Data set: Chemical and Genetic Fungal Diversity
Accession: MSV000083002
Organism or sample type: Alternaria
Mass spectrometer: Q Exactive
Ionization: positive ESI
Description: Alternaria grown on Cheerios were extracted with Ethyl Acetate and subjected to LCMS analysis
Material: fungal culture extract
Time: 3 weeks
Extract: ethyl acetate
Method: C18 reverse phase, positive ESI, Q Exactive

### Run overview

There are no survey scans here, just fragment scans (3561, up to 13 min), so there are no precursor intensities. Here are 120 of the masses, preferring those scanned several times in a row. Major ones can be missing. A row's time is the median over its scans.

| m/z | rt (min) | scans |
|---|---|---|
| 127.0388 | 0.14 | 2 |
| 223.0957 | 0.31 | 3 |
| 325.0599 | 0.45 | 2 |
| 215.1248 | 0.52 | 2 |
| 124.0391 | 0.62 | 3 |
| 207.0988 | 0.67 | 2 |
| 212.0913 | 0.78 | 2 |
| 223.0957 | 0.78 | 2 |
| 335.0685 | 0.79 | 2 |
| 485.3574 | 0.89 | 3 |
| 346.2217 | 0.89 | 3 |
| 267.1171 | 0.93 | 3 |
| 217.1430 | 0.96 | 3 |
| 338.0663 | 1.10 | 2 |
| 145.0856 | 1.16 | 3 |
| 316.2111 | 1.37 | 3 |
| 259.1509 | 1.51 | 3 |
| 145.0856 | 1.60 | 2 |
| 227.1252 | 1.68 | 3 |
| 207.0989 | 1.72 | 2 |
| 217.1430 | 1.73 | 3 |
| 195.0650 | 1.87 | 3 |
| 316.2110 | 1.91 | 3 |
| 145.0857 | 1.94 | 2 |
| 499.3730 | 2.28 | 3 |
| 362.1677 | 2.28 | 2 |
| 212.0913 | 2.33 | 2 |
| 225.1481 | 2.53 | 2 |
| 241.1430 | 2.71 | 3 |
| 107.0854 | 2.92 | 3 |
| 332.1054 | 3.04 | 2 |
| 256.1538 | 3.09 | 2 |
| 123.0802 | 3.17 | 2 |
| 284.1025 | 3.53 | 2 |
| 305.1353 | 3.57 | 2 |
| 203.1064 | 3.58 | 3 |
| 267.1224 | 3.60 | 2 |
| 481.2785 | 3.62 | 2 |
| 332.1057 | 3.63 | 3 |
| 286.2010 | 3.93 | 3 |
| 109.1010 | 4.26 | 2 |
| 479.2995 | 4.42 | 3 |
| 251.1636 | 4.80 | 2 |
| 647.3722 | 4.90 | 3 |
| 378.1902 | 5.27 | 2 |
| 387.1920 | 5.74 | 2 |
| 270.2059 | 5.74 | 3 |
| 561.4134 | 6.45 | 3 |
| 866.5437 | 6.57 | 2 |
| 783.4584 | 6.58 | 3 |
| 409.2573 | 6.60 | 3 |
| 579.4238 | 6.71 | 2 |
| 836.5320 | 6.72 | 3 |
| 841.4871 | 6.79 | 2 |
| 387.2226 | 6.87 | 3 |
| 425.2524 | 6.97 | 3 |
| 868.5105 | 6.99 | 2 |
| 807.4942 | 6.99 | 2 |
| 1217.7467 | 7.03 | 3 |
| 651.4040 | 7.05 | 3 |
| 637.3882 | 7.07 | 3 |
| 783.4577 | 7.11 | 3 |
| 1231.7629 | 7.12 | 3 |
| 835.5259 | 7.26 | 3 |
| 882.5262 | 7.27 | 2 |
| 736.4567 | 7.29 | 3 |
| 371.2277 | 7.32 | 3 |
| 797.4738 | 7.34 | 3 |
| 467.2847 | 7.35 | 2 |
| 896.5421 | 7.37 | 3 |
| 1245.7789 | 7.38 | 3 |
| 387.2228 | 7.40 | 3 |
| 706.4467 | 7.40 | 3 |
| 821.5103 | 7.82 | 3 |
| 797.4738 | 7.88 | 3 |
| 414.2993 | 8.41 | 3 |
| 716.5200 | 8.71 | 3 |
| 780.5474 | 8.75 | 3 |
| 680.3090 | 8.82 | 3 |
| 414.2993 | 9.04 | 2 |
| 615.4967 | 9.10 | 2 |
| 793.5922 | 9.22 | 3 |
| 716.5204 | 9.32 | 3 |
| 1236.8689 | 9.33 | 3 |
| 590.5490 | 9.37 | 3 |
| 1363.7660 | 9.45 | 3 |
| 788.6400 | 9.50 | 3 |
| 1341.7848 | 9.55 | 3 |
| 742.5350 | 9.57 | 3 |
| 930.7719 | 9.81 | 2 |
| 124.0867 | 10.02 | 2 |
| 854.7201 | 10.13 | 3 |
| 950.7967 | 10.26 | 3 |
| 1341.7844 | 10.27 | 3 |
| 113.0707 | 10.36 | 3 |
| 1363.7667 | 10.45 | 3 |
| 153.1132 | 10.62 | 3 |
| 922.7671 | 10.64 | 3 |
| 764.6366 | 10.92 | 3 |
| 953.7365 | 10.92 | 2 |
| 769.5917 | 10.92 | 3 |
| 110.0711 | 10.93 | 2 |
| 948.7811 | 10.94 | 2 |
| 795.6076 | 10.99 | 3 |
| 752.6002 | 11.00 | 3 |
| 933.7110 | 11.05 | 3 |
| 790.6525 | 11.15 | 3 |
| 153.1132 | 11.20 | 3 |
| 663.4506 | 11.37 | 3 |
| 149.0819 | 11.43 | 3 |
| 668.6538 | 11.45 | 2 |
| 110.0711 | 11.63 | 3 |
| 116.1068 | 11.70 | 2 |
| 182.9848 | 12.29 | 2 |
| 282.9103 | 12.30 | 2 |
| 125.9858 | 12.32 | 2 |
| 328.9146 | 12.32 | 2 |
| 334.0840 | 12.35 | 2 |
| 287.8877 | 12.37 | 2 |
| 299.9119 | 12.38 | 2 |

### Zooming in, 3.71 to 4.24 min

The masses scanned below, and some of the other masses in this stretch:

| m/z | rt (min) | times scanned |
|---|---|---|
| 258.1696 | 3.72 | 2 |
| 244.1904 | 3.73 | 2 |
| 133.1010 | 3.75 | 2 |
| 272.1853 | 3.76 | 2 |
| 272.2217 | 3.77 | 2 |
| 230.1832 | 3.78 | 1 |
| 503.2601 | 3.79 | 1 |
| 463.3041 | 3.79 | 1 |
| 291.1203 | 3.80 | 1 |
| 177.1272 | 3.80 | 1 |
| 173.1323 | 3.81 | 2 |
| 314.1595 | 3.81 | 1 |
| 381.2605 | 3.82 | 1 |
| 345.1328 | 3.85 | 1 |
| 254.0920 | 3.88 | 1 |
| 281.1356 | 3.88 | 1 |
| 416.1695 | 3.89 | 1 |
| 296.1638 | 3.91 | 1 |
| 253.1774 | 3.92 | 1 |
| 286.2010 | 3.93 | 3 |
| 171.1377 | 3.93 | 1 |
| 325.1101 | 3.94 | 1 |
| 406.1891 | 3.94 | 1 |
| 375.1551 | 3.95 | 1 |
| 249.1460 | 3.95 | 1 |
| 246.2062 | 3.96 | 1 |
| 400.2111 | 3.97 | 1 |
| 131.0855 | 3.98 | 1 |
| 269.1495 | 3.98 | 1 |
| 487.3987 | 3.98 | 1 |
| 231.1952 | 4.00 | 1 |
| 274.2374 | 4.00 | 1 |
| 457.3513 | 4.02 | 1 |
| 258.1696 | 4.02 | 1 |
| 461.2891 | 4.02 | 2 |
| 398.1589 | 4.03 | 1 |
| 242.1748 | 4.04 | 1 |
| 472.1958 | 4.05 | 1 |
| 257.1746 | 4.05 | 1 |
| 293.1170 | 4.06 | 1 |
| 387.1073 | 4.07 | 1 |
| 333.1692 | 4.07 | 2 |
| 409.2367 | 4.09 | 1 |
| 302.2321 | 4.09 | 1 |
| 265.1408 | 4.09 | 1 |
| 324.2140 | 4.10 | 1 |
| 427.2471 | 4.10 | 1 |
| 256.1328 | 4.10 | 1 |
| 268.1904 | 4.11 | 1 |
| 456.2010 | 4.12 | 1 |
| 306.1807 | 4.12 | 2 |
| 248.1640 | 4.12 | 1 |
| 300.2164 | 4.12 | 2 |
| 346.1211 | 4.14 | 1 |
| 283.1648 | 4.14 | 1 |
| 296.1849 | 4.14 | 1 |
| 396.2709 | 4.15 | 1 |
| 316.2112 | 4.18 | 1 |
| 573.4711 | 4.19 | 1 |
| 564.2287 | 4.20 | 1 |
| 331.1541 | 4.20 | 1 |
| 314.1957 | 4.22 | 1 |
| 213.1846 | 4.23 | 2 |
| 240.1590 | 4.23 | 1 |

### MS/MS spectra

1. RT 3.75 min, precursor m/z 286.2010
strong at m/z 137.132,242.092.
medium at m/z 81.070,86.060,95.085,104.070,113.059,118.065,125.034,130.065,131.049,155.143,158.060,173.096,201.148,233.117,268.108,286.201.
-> Assigned product ions: 155.143 C10H19O+, 137.132 C10H17+, 130.065 C9H8N+, 118.065 C8H8N+, 113.059 C6H9O2+, 86.060 C4H8NO+. Best ion formula, uncertain: C15H28NO4+.

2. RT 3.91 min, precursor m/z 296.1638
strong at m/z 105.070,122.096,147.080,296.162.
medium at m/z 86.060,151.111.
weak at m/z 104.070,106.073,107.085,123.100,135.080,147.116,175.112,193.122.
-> Ion formula C19H22NO2+; adduct and structure open.

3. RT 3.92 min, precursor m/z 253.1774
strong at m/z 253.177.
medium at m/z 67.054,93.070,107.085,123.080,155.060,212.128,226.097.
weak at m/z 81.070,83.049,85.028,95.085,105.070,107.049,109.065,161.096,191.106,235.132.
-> C13H26NaO3+; most likely C13H26O3 as [M+Na]+. No structure assigned. Another ion of the same compound would help confirm this.

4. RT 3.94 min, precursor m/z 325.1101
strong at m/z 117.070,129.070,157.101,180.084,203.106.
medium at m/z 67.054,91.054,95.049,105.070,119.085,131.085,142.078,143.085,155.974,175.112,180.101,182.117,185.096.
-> Best ion formula, uncertain: C16H21O5S+. This scan alone may not settle the call.

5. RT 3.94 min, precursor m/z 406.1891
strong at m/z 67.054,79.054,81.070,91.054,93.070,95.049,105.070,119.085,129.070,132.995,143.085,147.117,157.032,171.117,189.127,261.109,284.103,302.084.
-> By mass alone: 171.117 C13H15+, 143.085 C11H11+, 119.085 C9H11+, 105.070 C8H9+, 95.049 C6H7O+. No formula scored well. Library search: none.

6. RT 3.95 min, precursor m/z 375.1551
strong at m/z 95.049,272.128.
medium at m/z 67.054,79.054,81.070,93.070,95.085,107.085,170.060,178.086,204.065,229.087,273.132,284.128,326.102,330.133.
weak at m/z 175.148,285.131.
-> By mass alone: 95.049 C6H7O+, 93.070 C7H9+, 81.070 C6H9+, 79.054 C6H7+, 67.054 C5H7+. Formula candidates: C19H23N2O6+, score 0.15. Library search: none.

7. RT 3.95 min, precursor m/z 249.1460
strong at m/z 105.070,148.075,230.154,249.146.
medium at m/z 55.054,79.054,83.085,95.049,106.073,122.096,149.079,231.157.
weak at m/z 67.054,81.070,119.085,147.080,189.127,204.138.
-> Best ion formula, uncertain: C13H22NaO3+. Another ion of the same compound would help confirm this.

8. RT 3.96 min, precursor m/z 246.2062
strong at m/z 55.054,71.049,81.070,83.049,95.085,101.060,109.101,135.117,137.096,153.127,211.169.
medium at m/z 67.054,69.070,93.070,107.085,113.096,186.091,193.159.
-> Neutral losses: H2O + NH3 to 211.169. C13H28NO3+; most likely C13H24O3 as [M+NH4]+. No structure assigned.

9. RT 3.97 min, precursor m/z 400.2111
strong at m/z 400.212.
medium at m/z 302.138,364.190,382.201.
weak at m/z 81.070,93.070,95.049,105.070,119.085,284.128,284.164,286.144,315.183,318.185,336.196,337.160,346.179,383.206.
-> Ion formula C23H30NO5+; adduct and structure open.

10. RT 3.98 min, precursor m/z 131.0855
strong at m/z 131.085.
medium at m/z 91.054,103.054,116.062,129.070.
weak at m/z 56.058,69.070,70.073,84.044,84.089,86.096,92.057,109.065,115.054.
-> Assigned product ions: 115.054 C9H7+, 103.054 C8H7+, 91.054 C7H7+. The ion is best explained as C10H11+.

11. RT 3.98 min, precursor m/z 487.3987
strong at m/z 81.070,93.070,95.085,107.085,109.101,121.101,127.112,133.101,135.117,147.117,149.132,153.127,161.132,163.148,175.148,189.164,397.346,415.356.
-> C28H55O6+; most likely C28H54O6 as [M+H]+. No structure assigned. Class: Prenol lipids.

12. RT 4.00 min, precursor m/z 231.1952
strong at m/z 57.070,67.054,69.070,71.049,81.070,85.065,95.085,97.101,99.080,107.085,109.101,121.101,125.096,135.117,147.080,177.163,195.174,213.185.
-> Comes out with scan 3, and the two masses fit one molecule, C13H26O3, as [M+Na]+ there and [M+H]+ here. That would make the ion C13H27O3+.

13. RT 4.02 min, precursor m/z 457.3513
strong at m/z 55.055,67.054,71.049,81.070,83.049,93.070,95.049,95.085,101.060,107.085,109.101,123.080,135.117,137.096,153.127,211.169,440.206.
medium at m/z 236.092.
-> Comes out with scan 8, and the two masses fit one molecule, C13H24O3, as [M+NH4]+ there and [2M+H]+ here. Without that clue: By mass alone: 153.127 C10H17O+, 135.117 C10H15+, 95.085 C7H11+, 81.070 C6H9+, 71.049 C4H7O+. Formula candidates: C26H49O6+, score 0.81. The first would be C26H48O6 as [M+H]+. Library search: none.

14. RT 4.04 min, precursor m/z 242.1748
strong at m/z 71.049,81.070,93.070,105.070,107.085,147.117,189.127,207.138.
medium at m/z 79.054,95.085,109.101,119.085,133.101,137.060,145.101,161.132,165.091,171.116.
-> Ion formula C13H24NO3+; adduct and structure open.

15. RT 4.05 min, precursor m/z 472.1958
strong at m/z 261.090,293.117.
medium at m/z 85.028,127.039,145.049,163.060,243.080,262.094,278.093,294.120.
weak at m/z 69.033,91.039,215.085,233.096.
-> C25H30NO8+; most likely C25H26O8 as [M+NH4]+. No structure assigned. Class: Benzene and substituted derivatives.
Chance of each structure for C25H26O8 [M+NH4]+:
- Methyl-terfestatin A, COc1c(OC2OC(CO)C(O)C(O)C2O)c(-c2ccccc2)cc(O)c1-c1ccccc1 0.10
- COc1c(-c2ccccc2)cc(OC2OC(CO)C(O)C(O)C2O)c(-c2ccccc2)c1O (in silico) 0.03
- none of these 0.87

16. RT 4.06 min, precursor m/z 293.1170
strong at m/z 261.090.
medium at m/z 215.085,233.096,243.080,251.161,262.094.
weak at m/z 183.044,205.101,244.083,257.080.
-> Assigned ions: 261.090 C18H13O2+, 243.080 C18H11O+, 215.085 C17H11+. C19H17O3+; most likely C19H16O3 as [M+H]+. No structure assigned. Class: Benzene and substituted derivatives.

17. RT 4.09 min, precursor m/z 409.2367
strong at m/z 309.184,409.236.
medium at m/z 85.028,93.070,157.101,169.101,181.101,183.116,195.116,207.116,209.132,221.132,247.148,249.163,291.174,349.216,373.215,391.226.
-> Ion formula C26H33O4+; adduct and structure open.

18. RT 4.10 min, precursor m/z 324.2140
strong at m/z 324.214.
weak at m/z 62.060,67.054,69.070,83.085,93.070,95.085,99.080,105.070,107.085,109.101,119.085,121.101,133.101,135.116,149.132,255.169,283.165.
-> C16H31NNaO4+; most likely C16H31NO4 as [M+Na]+. No structure assigned. Class: Carboxylic acids and derivatives. Another ion of the same compound would help confirm this.

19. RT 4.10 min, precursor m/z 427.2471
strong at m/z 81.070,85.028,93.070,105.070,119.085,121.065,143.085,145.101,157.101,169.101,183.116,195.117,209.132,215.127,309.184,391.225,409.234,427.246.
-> Assigned ions: 309.184 C21H25O2+, 209.132 C16H17+, 145.101 C11H13+, 93.070 C7H9+. Ion formula C26H35O5+; adduct and structure open.

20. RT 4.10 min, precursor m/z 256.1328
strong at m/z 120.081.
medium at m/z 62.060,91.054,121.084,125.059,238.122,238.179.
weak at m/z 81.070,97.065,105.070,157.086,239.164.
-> C16H18NO2+; most likely C16H17NO2 as [M+H]+. No structure assigned. Class: Benzene and substituted derivatives.

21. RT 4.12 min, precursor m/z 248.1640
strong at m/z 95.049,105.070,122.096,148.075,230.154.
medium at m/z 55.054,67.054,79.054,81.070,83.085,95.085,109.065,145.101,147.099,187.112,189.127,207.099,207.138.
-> C15H22NO2+; most likely C15H21NO2 as [M+H]+. No structure assigned.

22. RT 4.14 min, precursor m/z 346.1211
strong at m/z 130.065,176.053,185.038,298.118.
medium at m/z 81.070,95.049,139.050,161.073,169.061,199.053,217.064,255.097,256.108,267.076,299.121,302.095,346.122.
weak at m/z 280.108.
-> C17H20N3O3S+; most likely C17H19N3O3S as [M+H]+. No structure assigned.

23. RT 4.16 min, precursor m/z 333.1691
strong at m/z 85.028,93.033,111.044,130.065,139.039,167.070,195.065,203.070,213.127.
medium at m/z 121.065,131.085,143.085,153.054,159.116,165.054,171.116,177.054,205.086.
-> Neutral losses: C6H10O5 to 171.116. Peaks explained: 167.070 C9H11O3+, 139.039 C7H7O3+, 111.044 C6H7O2+. Best ion formula, uncertain: C19H25O5+.

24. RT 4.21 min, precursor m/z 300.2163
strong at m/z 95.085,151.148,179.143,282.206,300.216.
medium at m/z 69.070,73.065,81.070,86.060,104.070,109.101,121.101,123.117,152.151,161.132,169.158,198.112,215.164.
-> Ion formula C16H30NO4+; adduct and structure open.

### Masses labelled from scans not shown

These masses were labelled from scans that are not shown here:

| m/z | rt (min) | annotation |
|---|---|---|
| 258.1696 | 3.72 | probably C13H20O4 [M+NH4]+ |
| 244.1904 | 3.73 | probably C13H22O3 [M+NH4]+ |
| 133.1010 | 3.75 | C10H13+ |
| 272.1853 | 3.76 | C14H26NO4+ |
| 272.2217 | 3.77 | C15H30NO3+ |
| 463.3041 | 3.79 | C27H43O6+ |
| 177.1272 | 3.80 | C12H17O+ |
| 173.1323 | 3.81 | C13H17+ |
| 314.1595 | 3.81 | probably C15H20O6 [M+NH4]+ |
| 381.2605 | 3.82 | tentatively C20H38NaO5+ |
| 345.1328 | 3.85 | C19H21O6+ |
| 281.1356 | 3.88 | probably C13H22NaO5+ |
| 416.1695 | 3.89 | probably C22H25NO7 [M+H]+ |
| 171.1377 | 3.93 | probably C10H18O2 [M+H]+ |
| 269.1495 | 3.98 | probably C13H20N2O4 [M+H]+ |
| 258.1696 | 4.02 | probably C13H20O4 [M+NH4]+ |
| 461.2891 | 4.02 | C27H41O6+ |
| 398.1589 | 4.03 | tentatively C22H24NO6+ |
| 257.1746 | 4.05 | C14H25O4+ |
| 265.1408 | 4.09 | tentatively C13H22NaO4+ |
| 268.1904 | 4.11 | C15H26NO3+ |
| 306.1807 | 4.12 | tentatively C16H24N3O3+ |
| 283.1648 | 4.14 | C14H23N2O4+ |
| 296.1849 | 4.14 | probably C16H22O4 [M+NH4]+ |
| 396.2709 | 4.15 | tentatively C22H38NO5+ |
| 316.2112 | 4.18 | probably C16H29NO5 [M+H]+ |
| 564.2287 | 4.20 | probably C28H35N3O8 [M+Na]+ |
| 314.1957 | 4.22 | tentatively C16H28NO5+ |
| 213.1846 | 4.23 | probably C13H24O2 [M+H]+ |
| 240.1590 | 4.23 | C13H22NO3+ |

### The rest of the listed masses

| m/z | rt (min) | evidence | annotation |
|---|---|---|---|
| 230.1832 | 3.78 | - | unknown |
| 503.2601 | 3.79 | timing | probably [2M+Na]+ of the molecule that gives 258.1696 (C13H20O4) |
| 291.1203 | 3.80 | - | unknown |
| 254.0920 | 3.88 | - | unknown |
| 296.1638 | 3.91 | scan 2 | C19H22NO2+ |
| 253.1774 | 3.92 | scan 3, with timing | probably [M+Na]+ of the molecule that gives 231.1952 (C13H26O3) |
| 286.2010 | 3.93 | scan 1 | tentatively C15H28NO4+ |
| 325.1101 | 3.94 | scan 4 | tentatively C16H21O5S+ |
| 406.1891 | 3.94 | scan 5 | unknown |
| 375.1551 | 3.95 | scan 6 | unknown |
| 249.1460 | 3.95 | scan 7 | tentatively C13H22NaO3+ |
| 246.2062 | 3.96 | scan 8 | probably C13H24O3 [M+NH4]+ |
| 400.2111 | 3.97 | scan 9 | C23H30NO5+ |
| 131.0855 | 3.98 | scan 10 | C10H11+ |
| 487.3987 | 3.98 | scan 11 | probably C28H54O6 [M+H]+ |
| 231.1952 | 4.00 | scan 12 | probably C13H26O3 [M+H]+ |
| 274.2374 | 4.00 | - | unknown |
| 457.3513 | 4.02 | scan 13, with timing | probably [2M+H]+ of the molecule that gives 246.2062 (C13H24O3) |
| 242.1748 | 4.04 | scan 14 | C13H24NO3+ |
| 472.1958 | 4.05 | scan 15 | probably C25H26O8 [M+NH4]+ |
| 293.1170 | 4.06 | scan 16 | probably C19H16O3 [M+H]+ |
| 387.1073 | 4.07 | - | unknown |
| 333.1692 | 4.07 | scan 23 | tentatively C19H25O5+ |
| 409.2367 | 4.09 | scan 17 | C26H33O4+ |
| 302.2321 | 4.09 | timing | probably [M+H]+ of the molecule that gives 324.2140 (C16H31NO4) |
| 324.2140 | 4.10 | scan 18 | probably C16H31NO4 [M+Na]+ |
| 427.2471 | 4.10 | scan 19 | C26H35O5+ |
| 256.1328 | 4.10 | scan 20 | probably C16H17NO2 [M+H]+ |
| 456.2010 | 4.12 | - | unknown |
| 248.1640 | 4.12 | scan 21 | probably C15H21NO2 [M+H]+ |
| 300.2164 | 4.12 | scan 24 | C16H30NO4+ |
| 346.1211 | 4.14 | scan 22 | probably C17H19N3O3S [M+H]+ |
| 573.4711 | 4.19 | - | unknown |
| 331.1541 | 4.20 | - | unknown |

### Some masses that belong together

- At 3.72 min, 2 masses probably come from one molecule, C13H20O4: 258.1696 [M+NH4]+ and 503.2601 [2M+Na]+.
- At 3.96 min, 2 masses probably come from one molecule, C13H24O3: 246.2062 [M+NH4]+ and 457.3513 [2M+H]+.
- At 4.00 min, 2 masses probably come from one molecule, C13H26O3: 231.1952 [M+H]+ and 253.1774 [M+Na]+.
- At 4.10 min, 2 masses probably come from one molecule, C16H31NO4: 324.2140 [M+Na]+ and 302.2321 [M+H]+.